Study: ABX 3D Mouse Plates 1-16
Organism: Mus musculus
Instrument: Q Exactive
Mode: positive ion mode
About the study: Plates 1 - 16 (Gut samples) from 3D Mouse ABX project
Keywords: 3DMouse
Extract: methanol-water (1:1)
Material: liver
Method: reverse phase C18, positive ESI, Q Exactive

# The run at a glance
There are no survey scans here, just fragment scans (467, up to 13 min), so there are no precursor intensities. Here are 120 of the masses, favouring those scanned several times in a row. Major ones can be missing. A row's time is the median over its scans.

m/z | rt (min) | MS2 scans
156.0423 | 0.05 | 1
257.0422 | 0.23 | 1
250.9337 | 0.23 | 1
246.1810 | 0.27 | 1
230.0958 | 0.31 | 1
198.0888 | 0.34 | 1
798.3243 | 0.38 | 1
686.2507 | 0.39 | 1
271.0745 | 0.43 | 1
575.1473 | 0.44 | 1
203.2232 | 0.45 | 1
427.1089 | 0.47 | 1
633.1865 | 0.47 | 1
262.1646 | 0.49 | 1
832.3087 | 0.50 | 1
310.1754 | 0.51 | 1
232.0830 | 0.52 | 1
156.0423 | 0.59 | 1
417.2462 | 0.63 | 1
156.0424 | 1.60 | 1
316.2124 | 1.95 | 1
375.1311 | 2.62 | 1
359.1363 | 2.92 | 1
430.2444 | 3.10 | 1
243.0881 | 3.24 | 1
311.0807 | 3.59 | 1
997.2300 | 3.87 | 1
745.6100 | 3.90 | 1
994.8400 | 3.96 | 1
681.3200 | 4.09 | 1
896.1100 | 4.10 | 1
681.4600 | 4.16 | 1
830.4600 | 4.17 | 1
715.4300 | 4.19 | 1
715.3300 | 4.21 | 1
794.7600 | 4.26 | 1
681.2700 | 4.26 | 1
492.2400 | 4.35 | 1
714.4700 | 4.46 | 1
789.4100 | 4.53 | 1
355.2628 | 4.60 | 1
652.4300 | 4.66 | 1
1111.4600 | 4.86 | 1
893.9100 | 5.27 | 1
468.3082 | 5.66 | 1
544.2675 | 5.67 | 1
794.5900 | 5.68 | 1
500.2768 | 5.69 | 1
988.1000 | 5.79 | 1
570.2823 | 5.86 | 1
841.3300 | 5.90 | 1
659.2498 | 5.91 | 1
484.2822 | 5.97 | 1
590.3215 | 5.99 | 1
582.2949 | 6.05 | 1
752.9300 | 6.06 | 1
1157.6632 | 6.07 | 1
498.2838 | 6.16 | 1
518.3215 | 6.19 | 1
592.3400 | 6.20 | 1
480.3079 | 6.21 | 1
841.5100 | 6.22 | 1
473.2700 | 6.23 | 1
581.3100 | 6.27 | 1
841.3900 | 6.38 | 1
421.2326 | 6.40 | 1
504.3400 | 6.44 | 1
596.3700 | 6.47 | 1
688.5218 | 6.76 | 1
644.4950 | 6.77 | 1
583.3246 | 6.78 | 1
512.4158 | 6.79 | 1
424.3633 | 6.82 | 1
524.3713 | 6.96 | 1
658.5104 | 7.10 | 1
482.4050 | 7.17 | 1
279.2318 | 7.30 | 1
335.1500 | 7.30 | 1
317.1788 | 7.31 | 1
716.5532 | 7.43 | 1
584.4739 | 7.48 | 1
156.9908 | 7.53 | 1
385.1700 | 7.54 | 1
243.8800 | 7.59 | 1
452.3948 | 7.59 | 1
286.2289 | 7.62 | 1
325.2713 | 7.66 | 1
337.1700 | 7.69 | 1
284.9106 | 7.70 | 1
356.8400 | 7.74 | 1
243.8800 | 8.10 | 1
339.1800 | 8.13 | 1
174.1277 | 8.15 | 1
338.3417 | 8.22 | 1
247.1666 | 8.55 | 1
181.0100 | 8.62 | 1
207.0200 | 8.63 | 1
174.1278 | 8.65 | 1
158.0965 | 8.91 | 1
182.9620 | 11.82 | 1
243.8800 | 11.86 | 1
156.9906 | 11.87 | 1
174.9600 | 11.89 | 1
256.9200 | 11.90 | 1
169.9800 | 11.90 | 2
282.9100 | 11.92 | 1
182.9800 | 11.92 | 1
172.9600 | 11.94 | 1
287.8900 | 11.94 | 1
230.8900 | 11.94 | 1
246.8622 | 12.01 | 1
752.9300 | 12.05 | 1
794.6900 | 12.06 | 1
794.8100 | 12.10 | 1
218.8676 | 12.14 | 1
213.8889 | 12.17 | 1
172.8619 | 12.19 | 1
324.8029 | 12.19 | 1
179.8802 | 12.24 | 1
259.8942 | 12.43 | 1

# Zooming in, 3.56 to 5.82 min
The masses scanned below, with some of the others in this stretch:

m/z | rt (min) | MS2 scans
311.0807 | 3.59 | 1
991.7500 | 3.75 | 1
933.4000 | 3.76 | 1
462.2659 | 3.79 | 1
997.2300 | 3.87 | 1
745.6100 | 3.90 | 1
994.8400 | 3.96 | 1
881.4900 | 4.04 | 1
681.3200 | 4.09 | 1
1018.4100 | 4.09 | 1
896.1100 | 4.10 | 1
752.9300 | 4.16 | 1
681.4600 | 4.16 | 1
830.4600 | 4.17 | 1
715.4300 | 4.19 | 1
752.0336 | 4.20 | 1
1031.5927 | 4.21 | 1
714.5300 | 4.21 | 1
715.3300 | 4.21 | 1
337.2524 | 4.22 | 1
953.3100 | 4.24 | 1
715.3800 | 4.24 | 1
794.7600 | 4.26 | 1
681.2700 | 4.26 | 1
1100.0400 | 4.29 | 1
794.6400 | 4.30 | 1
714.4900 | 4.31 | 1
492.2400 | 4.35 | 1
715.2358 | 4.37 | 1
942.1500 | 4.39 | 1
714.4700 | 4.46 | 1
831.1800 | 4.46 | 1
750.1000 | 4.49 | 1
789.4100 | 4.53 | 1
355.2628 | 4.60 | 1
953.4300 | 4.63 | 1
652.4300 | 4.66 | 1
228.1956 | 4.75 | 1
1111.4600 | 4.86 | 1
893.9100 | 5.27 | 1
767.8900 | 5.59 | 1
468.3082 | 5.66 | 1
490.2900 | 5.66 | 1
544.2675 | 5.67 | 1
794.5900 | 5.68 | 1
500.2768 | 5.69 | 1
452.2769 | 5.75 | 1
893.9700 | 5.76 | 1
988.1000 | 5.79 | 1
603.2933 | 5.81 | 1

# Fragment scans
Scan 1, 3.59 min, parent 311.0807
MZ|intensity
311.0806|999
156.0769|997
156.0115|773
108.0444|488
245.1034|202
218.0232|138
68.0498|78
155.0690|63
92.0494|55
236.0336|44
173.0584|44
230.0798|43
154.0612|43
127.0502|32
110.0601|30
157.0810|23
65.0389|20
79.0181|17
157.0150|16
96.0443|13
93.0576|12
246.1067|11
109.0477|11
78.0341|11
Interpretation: Level 2: Sulfadimethoxine | C12H14N4O4S | [M+H]+ | COc1cc(NS(=O)(=O)c2ccc(N)cc2)nc(OC)n1 The spectrum does not separate it from Sulfadoxine (COc1ncnc(NS(=O)(=O)c2ccc(N)cc2)c1OC).
Fragment ions:
311.0806: C12H15N4O4S+ (precursor)
245.1034: C12H13N4O2+ loss of H2O2S
218.0232: C6H8N3O4S+ loss of C6H7N
156.0769: C6H10N3O2+ loss of C6H5NO2S
156.0115: C6H6NO2S+ loss of C6H9N3O2
154.0612: C6H8N3O2+ loss of C6H7NO2S
127.0502: C5H7N2O2+ loss of C7H8N2O2S
110.0601: C6H8NO+
108.0444: C6H6NO+
92.0494: C6H6N+
65.0389: C5H5+

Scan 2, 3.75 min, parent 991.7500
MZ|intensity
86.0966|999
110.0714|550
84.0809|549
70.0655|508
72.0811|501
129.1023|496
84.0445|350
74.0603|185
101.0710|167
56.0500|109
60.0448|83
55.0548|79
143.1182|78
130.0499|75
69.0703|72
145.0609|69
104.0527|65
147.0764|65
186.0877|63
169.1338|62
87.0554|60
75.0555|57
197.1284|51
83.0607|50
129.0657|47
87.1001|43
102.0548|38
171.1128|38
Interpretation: Small ions: 169.1338 C9H17N2O+, 147.0764 C5H11N2O3+, 145.0609 C5H9N2O3+, 143.1182 C7H15N2O+, 130.0499 C5H8NO3+, 129.1023 C6H13N2O+, 110.0714 C5H8N3+, 101.0710 C4H9N2O+, 87.0554 C3H7N2O+, 86.0966 C5H12N+, 84.0809 C5H10N+, 84.0445 C4H6NO+, 83.0607 C4H7N2+, 75.0555 C2H7N2O+, 74.0603 C3H8NO+, 72.0811 C4H10N+, 70.0655 C4H8N+, 69.0703 C5H9+, 60.0448 C2H6NO+, 56.0500 C3H6N+, 55.0548 C4H7+. Commonly read as 110.0714 (histidine immonium), 86.0966 (leucine or isoleucine immonium), 84.0809 (lysine or pipecolate immonium), though other structures fit. No confident formula. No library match.

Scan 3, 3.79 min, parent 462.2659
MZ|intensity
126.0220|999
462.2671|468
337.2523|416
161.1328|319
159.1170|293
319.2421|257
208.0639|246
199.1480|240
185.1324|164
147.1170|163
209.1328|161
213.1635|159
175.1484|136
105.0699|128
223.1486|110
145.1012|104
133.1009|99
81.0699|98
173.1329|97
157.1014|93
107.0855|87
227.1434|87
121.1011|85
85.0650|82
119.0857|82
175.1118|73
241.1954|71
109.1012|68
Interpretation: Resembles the [M+H-2H2O]+ spectrum of taurohyocholic acid (CC(CCC(=O)NCCS(=O)(=O)O)C1CCC2C3C(O)C(O)C4CC(O)CCC4(C)C3CCC12C, m/z 480.2778); the precursor differs by -H2O. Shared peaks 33, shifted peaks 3. That gives C26H40NO4S+. The scaffold is a hypothesis.
Fragment ions:
462.2671: C26H40NO4S+ (precursor)
337.2523: C24H33O+ loss of C2H7NO3S
319.2421: C24H31+
227.1434: C16H19O+
223.1486: C17H19+
213.1635: C16H21+
209.1328: C16H17+
208.0639: C7H14NO4S+
199.1480: C15H19+
185.1324: C14H17+
175.1484: C13H19+
175.1118: C12H15O+
173.1329: C13H17+
161.1328: C12H17+
159.1170: C12H15+
157.1014: C12H13+
147.1170: C11H15+
145.1012: C11H13+
133.1009: C10H13+
126.0220: C2H8NO3S+
121.1011: C9H13+
119.0857: C9H11+
109.1012: C8H13+
107.0855: C8H11+
105.0699: C8H9+
85.0650: C5H9O+
81.0699: C6H9+

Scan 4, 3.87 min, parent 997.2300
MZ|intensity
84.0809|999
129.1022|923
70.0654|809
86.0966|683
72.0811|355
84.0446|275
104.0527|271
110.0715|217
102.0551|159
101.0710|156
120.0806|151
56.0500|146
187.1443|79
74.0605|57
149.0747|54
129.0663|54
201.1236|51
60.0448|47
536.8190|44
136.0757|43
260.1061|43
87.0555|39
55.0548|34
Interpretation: Small ions: 129.1022 C6H13N2O+, 129.0663 C5H9N2O2+, 120.0806 C8H10N+, 110.0715 C5H8N3+, 102.0551 C4H8NO2+, 101.0710 C4H9N2O+, 86.0966 C5H12N+, 84.0809 C5H10N+, 84.0446 C4H6NO+, 74.0605 C3H8NO+, 72.0811 C4H10N+, 70.0654 C4H8N+, 56.0500 C3H6N+. Commonly read as 120.0806 (phenylalanine immonium), 110.0715 (histidine immonium), 86.0966 (leucine or isoleucine immonium), though other structures fit. No confident formula. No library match.

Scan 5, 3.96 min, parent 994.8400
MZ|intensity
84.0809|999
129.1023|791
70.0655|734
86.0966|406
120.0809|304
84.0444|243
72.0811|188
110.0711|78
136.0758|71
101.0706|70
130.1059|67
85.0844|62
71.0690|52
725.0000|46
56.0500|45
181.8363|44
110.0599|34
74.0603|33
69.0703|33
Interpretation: Small ions: 136.0758 C8H10NO+, 129.1023 C6H13N2O+, 120.0809 C8H10N+, 110.0711 C5H8N3+, 101.0706 C4H9N2O+, 86.0966 C5H12N+, 84.0809 C5H10N+, 84.0444 C4H6NO+, 72.0811 C4H10N+, 70.0655 C4H8N+. Commonly read as 120.0809 (phenylalanine immonium), 86.0966 (leucine or isoleucine immonium), 84.0809 (lysine or pipecolate immonium), though other structures fit. No confident formula. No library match.

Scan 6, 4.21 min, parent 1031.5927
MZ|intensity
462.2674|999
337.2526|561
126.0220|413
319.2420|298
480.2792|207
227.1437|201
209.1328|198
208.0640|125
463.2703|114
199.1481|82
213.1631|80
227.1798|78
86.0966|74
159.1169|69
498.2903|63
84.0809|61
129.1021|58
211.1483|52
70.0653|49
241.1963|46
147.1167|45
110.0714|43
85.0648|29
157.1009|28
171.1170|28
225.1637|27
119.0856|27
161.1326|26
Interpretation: Ion formula C52H91N2O14S2+; adduct and structure open. (p = 1.00).
Fragment ions:
462.2674: C26H40NO4S+
241.1963: C18H25+
227.1798: C17H23+
227.1437: C16H19O+
213.1631: C16H21+
211.1483: C16H19+
208.0640: C7H14NO4S+
199.1481: C15H19+
159.1169: C12H15+
147.1167: C11H15+
129.1021: C6H13N2O+
126.0220: C2H8NO3S+
86.0966: C5H12N+
84.0809: C5H10N+
70.0653: C4H8N+

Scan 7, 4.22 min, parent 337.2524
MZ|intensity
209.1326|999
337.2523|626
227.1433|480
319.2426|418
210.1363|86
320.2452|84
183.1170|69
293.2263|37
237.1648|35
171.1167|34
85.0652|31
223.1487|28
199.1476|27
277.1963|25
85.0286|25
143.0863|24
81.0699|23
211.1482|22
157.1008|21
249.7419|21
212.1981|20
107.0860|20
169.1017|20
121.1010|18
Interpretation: Ion formula probably C24H33O+. (p = 0.84).
Fragment ions:
337.2523: C24H33O+ (precursor)
319.2426: C24H31+ loss of H2O
227.1433: C16H19O+ loss of C8H14
209.1326: C16H17+ loss of C8H16O
183.1170: C14H15+ loss of C10H18O

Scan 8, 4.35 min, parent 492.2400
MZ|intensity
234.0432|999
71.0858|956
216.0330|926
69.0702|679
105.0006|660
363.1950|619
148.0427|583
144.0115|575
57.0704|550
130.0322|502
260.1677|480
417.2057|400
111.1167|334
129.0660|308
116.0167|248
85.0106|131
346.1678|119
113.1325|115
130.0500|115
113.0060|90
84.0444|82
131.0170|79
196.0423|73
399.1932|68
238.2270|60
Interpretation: C21H38N3O8S+; most likely C21H37N3O8S as [M+H]+. No structure assigned. (p = 0.99).
Fragment ions:
417.2057: C19H33N2O6S+ loss of C2H5NO2
363.1950: C16H31N2O5S+ loss of C5H7NO3
346.1678: C16H28NO5S+ loss of C5H10N2O3
260.1677: C13H26NO2S+
238.2270: C14H28N3+
234.0432: C8H12NO5S+
216.0330: C8H10NO4S+
196.0423: C9H10NO2S+
148.0427: C5H10NO2S+
144.0115: C5H6NO2S+
131.0170: C5H7O2S+
130.0500: C5H8NO3+
130.0322: C5H8NOS+
129.0660: C5H9N2O2+
116.0167: C4H6NOS+
113.1325: C8H17+
113.0060: C5H5OS+
111.1167: C8H15+
105.0006: C3H5O2S+
85.0106: C4H5S+
84.0444: C4H6NO+
71.0858: C5H11+
69.0702: C5H9+
57.0704: C4H9+
Candidates for C21H37N3O8S [M+H]+, with the chance of each:
CCCCC(CC)COC(=O)CCSCC(NC(=O)CCC(N)C(=O)O)C(=O)NCC(=O)O (in silico), p=0.13
CCCCCCCCOC(=O)CCSCC(NC(=O)CCC(N)C(=O)O)C(=O)NCC(=O)O (in silico), p=0.04
something else, p=0.83

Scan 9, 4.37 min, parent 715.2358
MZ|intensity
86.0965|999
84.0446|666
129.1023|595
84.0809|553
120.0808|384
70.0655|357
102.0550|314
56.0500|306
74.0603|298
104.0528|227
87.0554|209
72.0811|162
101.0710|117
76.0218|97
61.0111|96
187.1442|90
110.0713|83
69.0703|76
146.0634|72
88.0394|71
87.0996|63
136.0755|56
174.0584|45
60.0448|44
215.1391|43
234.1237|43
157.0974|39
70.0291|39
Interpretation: Formula C26H42N4O17S ([M+H]+), rings plus double bonds: 8. No structure assigned.
Fragment ions:
234.1237: C12H16N3O2+
215.1391: C10H19N2O3+
187.1442: C9H19N2O2+
174.0584: C7H12NO2S+
146.0634: C6H12NOS+
136.0755: C8H10NO+
129.1023: C6H13N2O+
120.0808: C8H10N+
110.0713: C5H8N3+
104.0528: C4H10NS+
102.0550: C4H8NO2+
101.0710: C4H9N2O+
88.0394: C3H6NO2+
87.0554: C3H7N2O+
86.0965: C5H12N+
84.0809: C5H10N+
84.0446: C4H6NO+
76.0218: C2H6NS+
74.0603: C3H8NO+
72.0811: C4H10N+
70.0655: C4H8N+
69.0703: C5H9+
61.0111: C2H5S+
60.0448: C2H6NO+
56.0500: C3H6N+

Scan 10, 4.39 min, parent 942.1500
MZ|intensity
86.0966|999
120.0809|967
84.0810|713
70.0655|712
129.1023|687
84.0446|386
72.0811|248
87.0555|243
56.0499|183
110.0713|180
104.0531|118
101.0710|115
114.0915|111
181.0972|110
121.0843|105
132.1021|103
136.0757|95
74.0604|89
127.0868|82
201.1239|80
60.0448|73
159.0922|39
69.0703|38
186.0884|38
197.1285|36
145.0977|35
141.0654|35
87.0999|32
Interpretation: Small ions: 136.0757 C8H10NO+, 132.1021 C6H14NO2+, 129.1023 C6H13N2O+, 127.0868 C6H11N2O+, 120.0809 C8H10N+, 114.0915 C6H12NO+, 110.0713 C5H8N3+, 101.0710 C4H9N2O+, 87.0555 C3H7N2O+, 86.0966 C5H12N+, 84.0810 C5H10N+, 84.0446 C4H6NO+, 74.0604 C3H8NO+, 72.0811 C4H10N+, 70.0655 C4H8N+, 60.0448 C2H6NO+, 56.0499 C3H6N+. Commonly read as 120.0809 (phenylalanine immonium), 110.0713 (histidine immonium), 86.0966 (leucine or isoleucine immonium), though other structures fit. No confident formula. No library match.

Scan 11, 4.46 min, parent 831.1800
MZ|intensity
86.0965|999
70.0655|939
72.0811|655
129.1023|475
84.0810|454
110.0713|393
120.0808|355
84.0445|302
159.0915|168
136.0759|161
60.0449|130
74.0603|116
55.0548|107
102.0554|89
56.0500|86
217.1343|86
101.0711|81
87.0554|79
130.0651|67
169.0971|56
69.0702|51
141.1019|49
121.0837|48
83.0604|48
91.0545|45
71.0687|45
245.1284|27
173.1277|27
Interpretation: Small ions: 159.0915 C10H11N2+, 136.0759 C8H10NO+, 130.0651 C9H8N+, 129.1023 C6H13N2O+, 120.0808 C8H10N+, 110.0713 C5H8N3+, 102.0554 C4H8NO2+, 101.0711 C4H9N2O+, 87.0554 C3H7N2O+, 86.0965 C5H12N+, 84.0810 C5H10N+, 84.0445 C4H6NO+, 74.0603 C3H8NO+, 72.0811 C4H10N+, 70.0655 C4H8N+, 69.0702 C5H9+, 60.0449 C2H6NO+, 56.0500 C3H6N+, 55.0548 C4H7+. Commonly read as 159.0915 (tryptophan immonium), 136.0759 (tyrosine immonium), 120.0808 (phenylalanine immonium), though other structures fit. No confident formula. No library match.

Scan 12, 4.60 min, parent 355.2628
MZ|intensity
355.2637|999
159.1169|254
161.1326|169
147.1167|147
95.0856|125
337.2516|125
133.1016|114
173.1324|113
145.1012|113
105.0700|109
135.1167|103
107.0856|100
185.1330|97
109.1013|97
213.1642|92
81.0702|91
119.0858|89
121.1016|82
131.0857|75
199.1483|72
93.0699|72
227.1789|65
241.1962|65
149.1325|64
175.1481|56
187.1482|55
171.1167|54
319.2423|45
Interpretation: Ion formula C24H35O2+; adduct and structure open. (p = 1.00).
Fragment ions:
355.2637: C24H35O2+ (precursor)
337.2516: C24H33O+ loss of H2O
319.2423: C24H31+ loss of 2 H2O
241.1962: C18H25+ loss of C6H10O2
227.1789: C17H23+ loss of C7H12O2
213.1642: C16H21+ loss of C8H14O2
199.1483: C15H19+ loss of C9H16O2
187.1482: C14H19+ loss of C10H16O2
185.1330: C14H17+ loss of C10H18O2
175.1481: C13H19+ loss of C11H16O2
173.1324: C13H17+ loss of C11H18O2
171.1167: C13H15+ loss of C11H20O2
161.1326: C12H17+ loss of C12H18O2
159.1169: C12H15+ loss of C12H20O2
149.1325: C11H17+
147.1167: C11H15+
145.1012: C11H13+
135.1167: C10H15+
133.1016: C10H13+
131.0857: C10H11+
121.1016: C9H13+
119.0858: C9H11+
109.1013: C8H13+
107.0856: C8H11+
105.0700: C8H9+
95.0856: C7H11+
93.0699: C7H9+
81.0702: C6H9+

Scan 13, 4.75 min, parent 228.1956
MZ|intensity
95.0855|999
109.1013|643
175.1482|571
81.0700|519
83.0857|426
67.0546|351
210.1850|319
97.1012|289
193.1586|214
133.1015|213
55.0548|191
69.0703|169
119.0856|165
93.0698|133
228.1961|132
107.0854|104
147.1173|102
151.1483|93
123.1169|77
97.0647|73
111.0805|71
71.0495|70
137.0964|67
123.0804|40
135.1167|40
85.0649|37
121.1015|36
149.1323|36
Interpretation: Ion formula C13H26NO2+; adduct and structure open. (p = 1.00). Likely class: Fatty Acyls.
Fragment ions:
228.1961: C13H26NO2+ (precursor)
210.1850: C13H24NO+ loss of H2O
193.1586: C13H21O+ loss of H2O + NH3
175.1482: C13H19+ loss of 2 H2O + NH3
151.1483: C11H19+ loss of C2H7NO2
147.1173: C11H15+
135.1167: C10H15+
133.1015: C10H13+
123.1169: C9H15+ loss of C4H11NO2
123.0804: C8H11O+
119.0856: C9H11+
111.0805: C7H11O+ loss of C6H15NO
109.1013: C8H13+ loss of C5H13NO2
107.0854: C8H11+
97.1012: C7H13+ loss of C6H13NO2
97.0647: C6H9O+ loss of C7H17NO
95.0855: C7H11+ loss of C6H15NO2
93.0698: C7H9+
83.0857: C6H11+ loss of C7H15NO2
81.0700: C6H9+ loss of C7H17NO2
71.0495: C4H7O+ loss of C9H19NO
69.0703: C5H9+ loss of C8H17NO2
67.0546: C5H7+ loss of C8H19NO2
55.0548: C4H7+ loss of C9H19NO2

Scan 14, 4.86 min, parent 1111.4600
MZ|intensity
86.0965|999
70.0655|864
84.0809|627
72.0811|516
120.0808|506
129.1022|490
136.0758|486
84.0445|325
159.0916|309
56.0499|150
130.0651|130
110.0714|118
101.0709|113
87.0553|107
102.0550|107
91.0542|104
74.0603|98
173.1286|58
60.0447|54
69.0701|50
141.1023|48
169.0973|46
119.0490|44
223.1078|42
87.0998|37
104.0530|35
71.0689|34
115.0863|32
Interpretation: Small ions: 173.1286 C8H17N2O2+, 159.0916 C10H11N2+, 136.0758 C8H10NO+, 130.0651 C9H8N+, 129.1022 C6H13N2O+, 120.0808 C8H10N+, 110.0714 C5H8N3+, 102.0550 C4H8NO2+, 101.0709 C4H9N2O+, 91.0542 C7H7+, 87.0553 C3H7N2O+, 86.0965 C5H12N+, 84.0809 C5H10N+, 84.0445 C4H6NO+, 74.0603 C3H8NO+, 72.0811 C4H10N+, 70.0655 C4H8N+, 60.0447 C2H6NO+, 56.0499 C3H6N+. Commonly read as 159.0916 (tryptophan immonium), 136.0758 (tyrosine immonium), 120.0808 (phenylalanine immonium), though other structures fit. No confident formula. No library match.

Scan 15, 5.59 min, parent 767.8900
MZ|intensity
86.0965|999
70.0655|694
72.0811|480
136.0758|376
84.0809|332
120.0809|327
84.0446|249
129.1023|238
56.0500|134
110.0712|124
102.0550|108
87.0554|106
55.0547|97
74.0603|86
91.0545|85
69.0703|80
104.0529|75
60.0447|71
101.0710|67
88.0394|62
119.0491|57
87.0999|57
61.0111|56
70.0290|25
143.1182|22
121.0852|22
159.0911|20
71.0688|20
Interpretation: Small ions: 136.0758 C8H10NO+, 129.1023 C6H13N2O+, 120.0809 C8H10N+, 110.0712 C5H8N3+, 102.0550 C4H8NO2+, 101.0710 C4H9N2O+, 91.0545 C7H7+, 88.0394 C3H6NO2+, 87.0554 C3H7N2O+, 86.0965 C5H12N+, 84.0809 C5H10N+, 84.0446 C4H6NO+, 74.0603 C3H8NO+, 72.0811 C4H10N+, 70.0655 C4H8N+, 69.0703 C5H9+, 60.0447 C2H6NO+, 56.0500 C3H6N+, 55.0547 C4H7+. Commonly read as 136.0758 (tyrosine immonium), 120.0809 (phenylalanine immonium), 86.0965 (leucine or isoleucine immonium), though other structures fit. No confident formula. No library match.

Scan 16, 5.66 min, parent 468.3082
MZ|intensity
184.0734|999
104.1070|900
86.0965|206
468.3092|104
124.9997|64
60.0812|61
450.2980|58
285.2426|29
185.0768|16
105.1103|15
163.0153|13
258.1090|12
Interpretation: Level 3: LPC 14:0 | C22H46NO7P | [M+H]+. The spectrum gives chain length, not branching or attachment site.
Fragment ions:
468.3092: C22H47NO7P+ (precursor)
450.2980: C22H45NO6P+ loss of H2O
184.0734: C5H15NO4P+
124.9997: C2H6O4P+
104.1070: C5H14NO+
86.0965: C5H12N+
60.0812: C3H10N+

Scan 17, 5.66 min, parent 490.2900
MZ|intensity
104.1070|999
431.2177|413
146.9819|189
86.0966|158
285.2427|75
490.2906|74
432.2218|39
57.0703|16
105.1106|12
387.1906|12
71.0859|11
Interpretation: Elutes with scan 16, and together they fit one molecule, C22H46NO7P, as [M+H]+ there and [M+Na]+ here. C22H46NO7P, seen as [M+Na]+: LPC 14:0. The spectrum gives chain length, not branching or attachment site.
Fragment ions:
490.2906: C22H46NNaO7P+ (precursor)
431.2177: C19H37NaO7P+ loss of C3H9N
387.1906: C17H33NaO6P+ loss of C5H13NO
285.2427: C17H33O3+
146.9819: C2H5NaO4P+
104.1070: C5H14NO+
86.0966: C5H12N+

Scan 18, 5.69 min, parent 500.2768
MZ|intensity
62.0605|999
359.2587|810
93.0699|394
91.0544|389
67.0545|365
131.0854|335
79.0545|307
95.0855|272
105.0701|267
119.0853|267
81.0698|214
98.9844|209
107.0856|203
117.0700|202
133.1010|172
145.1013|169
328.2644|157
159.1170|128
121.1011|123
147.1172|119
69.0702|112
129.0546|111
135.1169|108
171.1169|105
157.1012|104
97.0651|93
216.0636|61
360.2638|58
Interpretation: lysophosphatidylethanolamine; LPE 20:5; C25H42NO7P; [M+H]+. Double-bond position and branching are not determined.
Fragment ions:
359.2587: C23H35O3+ loss of C2H8NO4P
328.2644: C22H34NO+ loss of C3H9O6P
216.0636: C5H15NO6P+
171.1169: C13H15+
159.1170: C12H15+
157.1012: C12H13+
147.1172: C11H15+
145.1013: C11H13+
135.1169: C10H15+
133.1010: C10H13+
131.0854: C10H11+
129.0546: C6H9O3+
121.1011: C9H13+
119.0853: C9H11+
117.0700: C9H9+
107.0856: C8H11+
105.0701: C8H9+
98.9844: H4O4P+
97.0651: C6H9O+
95.0855: C7H11+
93.0699: C7H9+
91.0544: C7H7+
81.0698: C6H9+
79.0545: C6H7+
69.0702: C5H9+
67.0545: C5H7+
62.0605: C2H8NO+

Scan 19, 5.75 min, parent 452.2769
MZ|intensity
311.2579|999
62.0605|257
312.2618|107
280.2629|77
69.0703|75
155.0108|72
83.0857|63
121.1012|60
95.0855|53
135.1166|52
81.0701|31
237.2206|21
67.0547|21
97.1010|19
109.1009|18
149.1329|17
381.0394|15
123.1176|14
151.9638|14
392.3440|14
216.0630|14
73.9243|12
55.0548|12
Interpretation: Level 3: LPE 16:1 | C21H42NO7P | [M+H]+. Double-bond position and branching are not determined.
Fragment ions:
311.2579: C19H35O3+ loss of C2H8NO4P
280.2629: C18H34NO+ loss of C3H9O6P
155.0108: C3H8O5P+
135.1166: C10H15+
121.1012: C9H13+
95.0855: C7H11+
83.0857: C6H11+
69.0703: C5H9+
62.0605: C2H8NO+

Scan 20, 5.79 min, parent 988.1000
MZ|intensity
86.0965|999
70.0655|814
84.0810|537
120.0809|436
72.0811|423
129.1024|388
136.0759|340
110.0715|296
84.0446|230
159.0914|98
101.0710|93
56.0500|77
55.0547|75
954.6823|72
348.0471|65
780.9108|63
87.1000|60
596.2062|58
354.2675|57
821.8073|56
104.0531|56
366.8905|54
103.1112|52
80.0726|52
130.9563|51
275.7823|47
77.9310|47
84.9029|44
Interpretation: Small ions: 159.0914 C10H11N2+, 136.0759 C8H10NO+, 129.1024 C6H13N2O+, 120.0809 C8H10N+, 110.0715 C5H8N3+, 103.1112 C6H15O+, 101.0710 C4H9N2O+, 86.0965 C5H12N+, 84.0810 C5H10N+, 84.0446 C4H6NO+, 72.0811 C4H10N+, 70.0655 C4H8N+, 56.0500 C3H6N+, 55.0547 C4H7+. Commonly read as 136.0759 (tyrosine immonium), 120.0809 (phenylalanine immonium), 110.0715 (histidine immonium), though other structures fit. No confident formula. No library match.

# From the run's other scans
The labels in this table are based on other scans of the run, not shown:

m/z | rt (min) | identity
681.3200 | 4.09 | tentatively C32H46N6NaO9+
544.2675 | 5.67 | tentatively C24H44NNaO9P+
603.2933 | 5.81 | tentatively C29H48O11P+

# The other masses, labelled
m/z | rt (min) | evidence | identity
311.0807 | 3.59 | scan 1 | putatively Sulfadimethoxine or an isomer, C12H14N4O4S [M+H]+, often an added standard
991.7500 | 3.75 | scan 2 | not assigned
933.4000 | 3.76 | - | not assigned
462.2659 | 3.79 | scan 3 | C26H40NO4S+
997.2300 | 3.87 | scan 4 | not assigned
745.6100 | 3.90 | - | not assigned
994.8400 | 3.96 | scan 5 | not assigned
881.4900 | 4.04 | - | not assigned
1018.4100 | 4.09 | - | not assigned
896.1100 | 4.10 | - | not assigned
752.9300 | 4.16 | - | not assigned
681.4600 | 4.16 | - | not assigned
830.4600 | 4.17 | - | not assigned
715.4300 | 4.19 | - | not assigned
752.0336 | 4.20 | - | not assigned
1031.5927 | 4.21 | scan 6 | C52H91N2O14S2+
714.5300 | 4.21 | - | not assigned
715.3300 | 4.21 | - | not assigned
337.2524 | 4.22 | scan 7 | tentatively C24H33O+
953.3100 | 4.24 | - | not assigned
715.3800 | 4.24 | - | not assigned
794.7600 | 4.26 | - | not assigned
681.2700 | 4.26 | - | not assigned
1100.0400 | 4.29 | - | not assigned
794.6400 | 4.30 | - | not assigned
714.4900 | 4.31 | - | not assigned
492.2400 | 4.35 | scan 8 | probably C21H37N3O8S [M+H]+
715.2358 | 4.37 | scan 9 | probably C26H42N4O17S [M+H]+
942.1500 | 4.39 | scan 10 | not assigned
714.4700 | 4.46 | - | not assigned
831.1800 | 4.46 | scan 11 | not assigned
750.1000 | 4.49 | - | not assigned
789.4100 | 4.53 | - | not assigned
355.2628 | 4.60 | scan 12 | C24H35O2+
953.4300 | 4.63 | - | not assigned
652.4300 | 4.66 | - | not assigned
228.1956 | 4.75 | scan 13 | C13H26NO2+
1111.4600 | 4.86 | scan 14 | not assigned
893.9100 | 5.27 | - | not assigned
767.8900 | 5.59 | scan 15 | not assigned
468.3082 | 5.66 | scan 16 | LPC 14:0, C22H46NO7P [M+H]+
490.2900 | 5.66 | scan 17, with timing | probably [M+Na]+ of the molecule that gives 468.3082 (LPC 14:0)
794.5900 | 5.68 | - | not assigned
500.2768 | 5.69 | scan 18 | LPE 20:5, C25H42NO7P [M+H]+
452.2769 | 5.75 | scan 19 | LPE 16:1, C21H42NO7P [M+H]+
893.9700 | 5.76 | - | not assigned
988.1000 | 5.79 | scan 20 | not assigned

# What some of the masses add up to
- At 5.66 min, 2 masses probably come from one molecule, LPC 14:0 (C22H46NO7P): 468.3082 [M+H]+ and 490.2900 [M+Na]+.